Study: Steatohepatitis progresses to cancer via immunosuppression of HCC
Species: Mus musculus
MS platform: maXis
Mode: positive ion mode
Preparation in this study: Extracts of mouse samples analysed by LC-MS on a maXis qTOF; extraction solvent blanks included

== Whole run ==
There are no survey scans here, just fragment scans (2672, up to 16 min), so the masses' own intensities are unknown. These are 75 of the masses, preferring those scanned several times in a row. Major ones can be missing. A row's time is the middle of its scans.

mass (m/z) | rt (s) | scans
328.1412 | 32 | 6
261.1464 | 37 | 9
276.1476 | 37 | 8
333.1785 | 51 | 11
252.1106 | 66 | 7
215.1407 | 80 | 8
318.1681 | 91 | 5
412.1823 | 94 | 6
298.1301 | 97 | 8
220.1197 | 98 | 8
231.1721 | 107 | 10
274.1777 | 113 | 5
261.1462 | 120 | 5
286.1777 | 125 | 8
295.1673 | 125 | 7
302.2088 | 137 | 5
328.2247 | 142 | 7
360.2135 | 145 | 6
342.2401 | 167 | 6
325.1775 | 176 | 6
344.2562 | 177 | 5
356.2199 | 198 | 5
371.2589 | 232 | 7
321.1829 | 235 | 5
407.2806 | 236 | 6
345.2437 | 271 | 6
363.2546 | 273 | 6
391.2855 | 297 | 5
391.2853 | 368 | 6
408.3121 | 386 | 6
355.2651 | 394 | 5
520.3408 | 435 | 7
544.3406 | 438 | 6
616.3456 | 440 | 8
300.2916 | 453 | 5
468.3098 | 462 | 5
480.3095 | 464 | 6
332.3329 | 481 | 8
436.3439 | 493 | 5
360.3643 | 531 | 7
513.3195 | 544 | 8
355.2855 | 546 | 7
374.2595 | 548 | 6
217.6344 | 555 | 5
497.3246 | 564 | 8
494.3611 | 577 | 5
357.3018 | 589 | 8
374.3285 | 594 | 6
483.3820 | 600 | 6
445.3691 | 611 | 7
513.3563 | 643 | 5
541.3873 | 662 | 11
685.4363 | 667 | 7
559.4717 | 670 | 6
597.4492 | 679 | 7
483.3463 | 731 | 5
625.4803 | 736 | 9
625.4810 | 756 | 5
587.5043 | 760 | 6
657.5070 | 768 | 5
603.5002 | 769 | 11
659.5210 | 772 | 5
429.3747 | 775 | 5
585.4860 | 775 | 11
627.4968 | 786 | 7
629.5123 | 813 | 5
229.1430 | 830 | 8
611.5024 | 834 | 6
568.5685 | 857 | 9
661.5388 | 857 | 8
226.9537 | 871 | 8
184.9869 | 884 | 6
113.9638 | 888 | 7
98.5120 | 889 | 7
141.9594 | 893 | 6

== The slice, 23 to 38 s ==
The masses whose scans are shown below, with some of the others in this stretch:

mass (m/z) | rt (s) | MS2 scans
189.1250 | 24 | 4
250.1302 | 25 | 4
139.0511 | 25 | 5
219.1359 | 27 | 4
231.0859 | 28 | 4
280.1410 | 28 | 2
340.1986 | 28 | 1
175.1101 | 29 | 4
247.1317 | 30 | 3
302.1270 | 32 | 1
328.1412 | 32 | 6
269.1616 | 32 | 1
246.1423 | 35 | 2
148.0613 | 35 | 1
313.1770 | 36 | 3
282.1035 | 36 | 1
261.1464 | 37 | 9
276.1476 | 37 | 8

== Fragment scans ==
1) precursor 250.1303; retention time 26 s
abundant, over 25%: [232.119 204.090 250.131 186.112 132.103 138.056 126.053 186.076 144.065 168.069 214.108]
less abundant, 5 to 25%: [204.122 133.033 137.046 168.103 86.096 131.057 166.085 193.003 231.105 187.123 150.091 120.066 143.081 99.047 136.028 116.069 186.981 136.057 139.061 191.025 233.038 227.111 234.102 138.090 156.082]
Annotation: Ion C10H20NO6+, likely [M+H]+ of C10H19NO6; structure open.
Assigned peaks: 86.096: C5H12N+; 120.066: C4H10NO3+; 132.103: C6H14NO2+; 137.046: C4H9O5+; 138.056: C7H8NO2+; 138.090: C8H12NO+; 144.065: C6H10NO3+; 150.091: C9H12NO+; 168.103: C9H14NO2+; 186.076: C8H12NO4+; 186.112: C9H16NO3+; 204.122: C9H18NO4+; 214.108: C10H16NO4+; 232.119: C10H18NO5+; 250.131: C10H20NO6+ (precursor)

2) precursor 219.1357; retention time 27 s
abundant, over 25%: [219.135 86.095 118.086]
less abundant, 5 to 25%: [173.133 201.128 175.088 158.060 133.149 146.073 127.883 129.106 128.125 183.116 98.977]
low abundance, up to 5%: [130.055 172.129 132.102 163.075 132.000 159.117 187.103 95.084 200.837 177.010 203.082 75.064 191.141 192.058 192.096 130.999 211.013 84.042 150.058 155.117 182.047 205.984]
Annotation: Tentative composition C9H19N2O4+.

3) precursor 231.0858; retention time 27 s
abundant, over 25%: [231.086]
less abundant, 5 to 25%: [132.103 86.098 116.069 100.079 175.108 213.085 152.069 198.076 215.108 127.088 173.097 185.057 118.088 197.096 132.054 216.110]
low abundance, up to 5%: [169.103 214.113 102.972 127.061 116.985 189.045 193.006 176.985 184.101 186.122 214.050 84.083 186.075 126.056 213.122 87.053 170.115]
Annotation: Small ions: 116.069 C5H10NO2+, 84.083 C5H10N+.

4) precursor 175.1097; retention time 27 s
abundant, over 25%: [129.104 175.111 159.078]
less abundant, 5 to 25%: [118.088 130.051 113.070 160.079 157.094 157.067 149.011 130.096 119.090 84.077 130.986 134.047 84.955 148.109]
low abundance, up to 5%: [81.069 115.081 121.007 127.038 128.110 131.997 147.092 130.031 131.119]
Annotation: Ion C7H15N2O3+, likely [M+H]+ of C7H14N2O3; structure open. Class: Carboxylic acids and derivatives. A better scan would help confirm this.
Assigned peaks: 81.069: C6H9+; 113.070: C5H9N2O+; 118.088: C5H12NO2+; 129.104: C6H13N2O+; 130.051: C5H8NO3+; 159.078: C6H11N2O3+

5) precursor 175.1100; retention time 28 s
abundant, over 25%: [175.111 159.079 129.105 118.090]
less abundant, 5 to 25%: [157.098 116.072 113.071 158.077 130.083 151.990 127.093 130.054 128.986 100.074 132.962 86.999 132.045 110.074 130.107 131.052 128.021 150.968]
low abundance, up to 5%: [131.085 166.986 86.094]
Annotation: Composition C7H15N2O3+; not identified further. A better scan would help confirm this.

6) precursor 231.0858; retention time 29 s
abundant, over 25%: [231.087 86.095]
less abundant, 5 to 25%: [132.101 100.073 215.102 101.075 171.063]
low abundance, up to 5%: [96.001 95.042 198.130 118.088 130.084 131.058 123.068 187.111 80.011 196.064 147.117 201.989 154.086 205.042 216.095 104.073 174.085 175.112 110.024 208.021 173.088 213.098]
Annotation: Mass differences fit C2H4O2 to 171.063.

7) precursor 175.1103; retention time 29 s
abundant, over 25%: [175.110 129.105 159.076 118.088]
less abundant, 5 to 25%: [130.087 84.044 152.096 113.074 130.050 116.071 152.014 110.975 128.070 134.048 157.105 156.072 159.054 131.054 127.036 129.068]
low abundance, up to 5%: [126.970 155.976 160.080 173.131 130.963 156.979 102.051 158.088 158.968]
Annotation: Ion C7H15N2O3+, likely [M+H]+ of C7H14N2O3; structure open. A better scan would help confirm this.
Assigned peaks: 84.044: C4H6NO+; 116.071: C5H10NO2+; 118.088: C5H12NO2+; 128.070: C6H10NO2+; 129.068: C5H9N2O2+; 130.050: C5H8NO3+; 130.087: C6H12NO2+; 159.076: C6H11N2O3+; 175.110: C7H15N2O3+ (precursor)
Possible structures for C7H14N2O3 [M+H]+ (probability): Theanine, CCNC(=O)CCC(N)C(=O)O (8%); Gly-Val, CC(C)C(NC(=O)CN)C(=O)O (6%); 2-[(1-amino-1-oxobutan-2-yl)amino]propanoic acid, CCC(NC(C)C(=O)O)C(N)=O (3%); none of these (83%)

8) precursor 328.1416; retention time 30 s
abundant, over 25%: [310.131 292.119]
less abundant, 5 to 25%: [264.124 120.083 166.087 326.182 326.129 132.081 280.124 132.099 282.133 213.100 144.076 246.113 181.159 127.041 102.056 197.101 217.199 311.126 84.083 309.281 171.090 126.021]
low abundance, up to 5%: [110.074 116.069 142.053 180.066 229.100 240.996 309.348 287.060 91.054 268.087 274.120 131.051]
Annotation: Ion C15H22NO7+, likely [M+H]+ of C15H21NO7; structure open.
Assigned peaks: 84.083: C5H10N+; 91.054: C7H7+; 102.056: C4H8NO2+; 126.021: C5H4NO3+; 131.051: C9H7O+; 132.081: C9H10N+; 166.087: C9H12NO2+; 180.066: C9H10NO3+; 181.159: C12H21O+; 197.101: C7H17O6+; 246.113: C14H16NO3+; 264.124: C14H18NO4+; 282.133: C14H20NO5+; 292.119: C15H18NO5+; 310.131: C15H20NO6+

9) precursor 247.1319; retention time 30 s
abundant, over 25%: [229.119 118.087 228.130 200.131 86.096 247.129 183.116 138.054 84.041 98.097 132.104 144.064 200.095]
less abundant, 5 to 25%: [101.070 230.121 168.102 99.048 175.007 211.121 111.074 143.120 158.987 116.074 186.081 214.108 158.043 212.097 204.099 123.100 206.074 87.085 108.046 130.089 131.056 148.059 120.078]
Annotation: Ion C10H19N2O5+, likely [M+H]+ of C10H18N2O5; structure open. A better scan would help confirm this.
Assigned peaks: 86.096: C5H12N+; 98.097: C6H12N+; 101.070: C4H9N2O+; 108.046: C6H6NO+; 118.087: C5H12NO2+; 132.104: C6H14NO2+; 138.054: C7H8NO2+; 143.120: C7H15N2O+; 148.059: C5H10NO4+; 158.043: C6H8NO4+; 168.102: C9H14NO2+; 183.116: C9H15N2O2+; 229.119: C10H17N2O4+; 247.129: C10H19N2O5+ (precursor)
Possible structures for C10H18N2O5 [M+H]+ (probability): 2-amino-5-[[(1S)-1-carboxybutyl]amino]-5-oxopentanoic acid, CCCC(NC(=O)CCC(N)C(=O)O)C(=O)O (26%); gamma-glutamylvaline, CC(C)C(NC(=O)CCC(N)C(=O)O)C(=O)O (15%); none of these (59%)

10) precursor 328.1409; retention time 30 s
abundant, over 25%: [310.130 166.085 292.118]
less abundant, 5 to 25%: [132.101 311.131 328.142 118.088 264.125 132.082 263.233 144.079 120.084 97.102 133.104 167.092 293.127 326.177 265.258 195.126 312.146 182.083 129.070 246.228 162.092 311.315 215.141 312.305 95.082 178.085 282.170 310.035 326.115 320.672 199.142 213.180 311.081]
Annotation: Tentative composition C15H22NO7+.
Assigned peaks: 97.102: C7H13+; 118.088: C5H12NO2+; 129.070: C10H9+; 132.082: C9H10N+; 132.101: C6H14NO2+; 162.092: C10H12NO+; 167.092: C6H15O5+; 182.083: C9H12NO3+; 264.125: C14H18NO4+; 292.118: C15H18NO5+; 310.130: C15H20NO6+; 328.142: C15H22NO7+ (precursor)

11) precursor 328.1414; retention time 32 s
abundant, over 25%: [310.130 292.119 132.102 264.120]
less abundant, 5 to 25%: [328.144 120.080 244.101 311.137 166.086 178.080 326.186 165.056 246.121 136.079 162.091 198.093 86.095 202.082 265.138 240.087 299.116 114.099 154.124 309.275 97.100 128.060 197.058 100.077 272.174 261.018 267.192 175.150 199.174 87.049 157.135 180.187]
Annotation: Ion C15H22NO7+, likely [M+H]+ of C15H21NO7; structure open.
Assigned peaks: 97.100: C7H13+; 100.077: C5H10NO+; 120.080: C8H10N+; 132.102: C6H14NO2+; 154.124: C9H16NO+; 162.091: C10H12NO+; 165.056: C9H9O3+; 166.086: C9H12NO2+; 175.150: C13H19+; 198.093: C13H12NO+; 240.087: C11H14NO5+; 292.119: C15H18NO5+; 299.116: C14H19O7+; 310.130: C15H20NO6+

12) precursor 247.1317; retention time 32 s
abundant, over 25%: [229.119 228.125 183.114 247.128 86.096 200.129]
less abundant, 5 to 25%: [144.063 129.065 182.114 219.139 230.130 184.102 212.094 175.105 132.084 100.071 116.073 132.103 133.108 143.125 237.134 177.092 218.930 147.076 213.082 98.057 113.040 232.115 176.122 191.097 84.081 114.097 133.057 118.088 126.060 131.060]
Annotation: Tentative composition C10H19N2O5+. A better scan would help confirm this.
Assigned peaks: 84.081: C5H10N+; 86.096: C5H12N+; 113.040: C9H5+; 118.088: C5H12NO2+; 129.065: C5H9N2O2+; 131.060: C8H7N2+; 132.103: C6H14NO2+; 147.076: C5H11N2O3+; 183.114: C9H15N2O2+; 212.094: C10H14NO4+; 229.119: C10H17N2O4+; 247.128: C10H19N2O5+ (precursor)

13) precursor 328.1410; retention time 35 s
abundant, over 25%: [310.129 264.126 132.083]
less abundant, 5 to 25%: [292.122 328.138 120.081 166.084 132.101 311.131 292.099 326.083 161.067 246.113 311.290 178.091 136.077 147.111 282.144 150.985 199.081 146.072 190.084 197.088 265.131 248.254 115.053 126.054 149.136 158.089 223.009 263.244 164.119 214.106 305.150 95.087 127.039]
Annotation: Ion C15H22NO7+, likely [M+H]+ of C15H21NO7; structure open.
Assigned peaks: 95.087: C7H11+; 115.053: C9H7+; 120.081: C8H10N+; 126.054: C6H8NO2+; 127.039: C6H7O3+; 132.083: C9H10N+; 132.101: C6H14NO2+; 136.077: C8H10NO+; 199.081: C6H15O7+; 214.106: C10H16NO4+; 246.113: C14H16NO3+; 264.126: C14H18NO4+; 292.122: C15H18NO5+; 310.129: C15H20NO6+

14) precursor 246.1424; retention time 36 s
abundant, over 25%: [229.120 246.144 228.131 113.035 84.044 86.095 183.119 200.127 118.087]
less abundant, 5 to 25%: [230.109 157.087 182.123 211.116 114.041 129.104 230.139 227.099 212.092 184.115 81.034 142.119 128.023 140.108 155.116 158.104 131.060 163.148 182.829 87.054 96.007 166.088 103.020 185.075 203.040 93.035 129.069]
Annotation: Mass differences fit H2O to 228.131. Small ions: 118.087 C5H12NO2+, 87.054 C3H7N2O+, 86.095 C5H12N+. Commonly read as 86.095 (leucine or isoleucine immonium), though other structures fit.

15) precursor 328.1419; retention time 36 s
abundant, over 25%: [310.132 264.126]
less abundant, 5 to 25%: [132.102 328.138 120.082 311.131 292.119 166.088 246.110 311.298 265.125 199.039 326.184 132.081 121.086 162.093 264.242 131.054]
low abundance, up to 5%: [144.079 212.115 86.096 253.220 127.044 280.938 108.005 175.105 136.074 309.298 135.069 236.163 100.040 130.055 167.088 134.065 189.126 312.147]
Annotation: Ion C15H22NO7+, likely [M+H]+ of C15H21NO7; structure open.
Assigned peaks: 86.096: C5H12N+; 120.082: C8H10N+; 132.081: C9H10N+; 132.102: C6H14NO2+; 162.093: C10H12NO+; 166.088: C9H12NO2+; 199.039: C12H7O3+; 212.115: C7H18NO6+; 264.126: C14H18NO4+; 292.119: C15H18NO5+; 310.132: C15H20NO6+; 328.138: C15H22NO7+ (precursor)

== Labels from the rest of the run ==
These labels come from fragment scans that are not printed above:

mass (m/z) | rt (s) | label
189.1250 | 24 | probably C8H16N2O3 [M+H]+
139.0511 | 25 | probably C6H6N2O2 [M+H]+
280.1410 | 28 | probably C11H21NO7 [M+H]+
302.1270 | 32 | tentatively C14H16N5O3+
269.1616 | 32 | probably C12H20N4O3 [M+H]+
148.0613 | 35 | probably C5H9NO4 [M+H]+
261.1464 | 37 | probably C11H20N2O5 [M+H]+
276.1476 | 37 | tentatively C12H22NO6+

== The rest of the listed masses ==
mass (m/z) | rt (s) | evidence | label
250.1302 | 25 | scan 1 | probably C10H19NO6 [M+H]+
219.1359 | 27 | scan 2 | tentatively C9H19N2O4+
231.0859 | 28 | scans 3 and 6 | not assigned
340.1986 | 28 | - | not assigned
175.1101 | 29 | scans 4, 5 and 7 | probably C7H14N2O3 [M+H]+
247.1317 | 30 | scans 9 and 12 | probably C10H18N2O5 [M+H]+
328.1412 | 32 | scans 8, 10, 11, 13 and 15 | probably C15H21NO7 [M+H]+
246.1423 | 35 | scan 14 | not assigned
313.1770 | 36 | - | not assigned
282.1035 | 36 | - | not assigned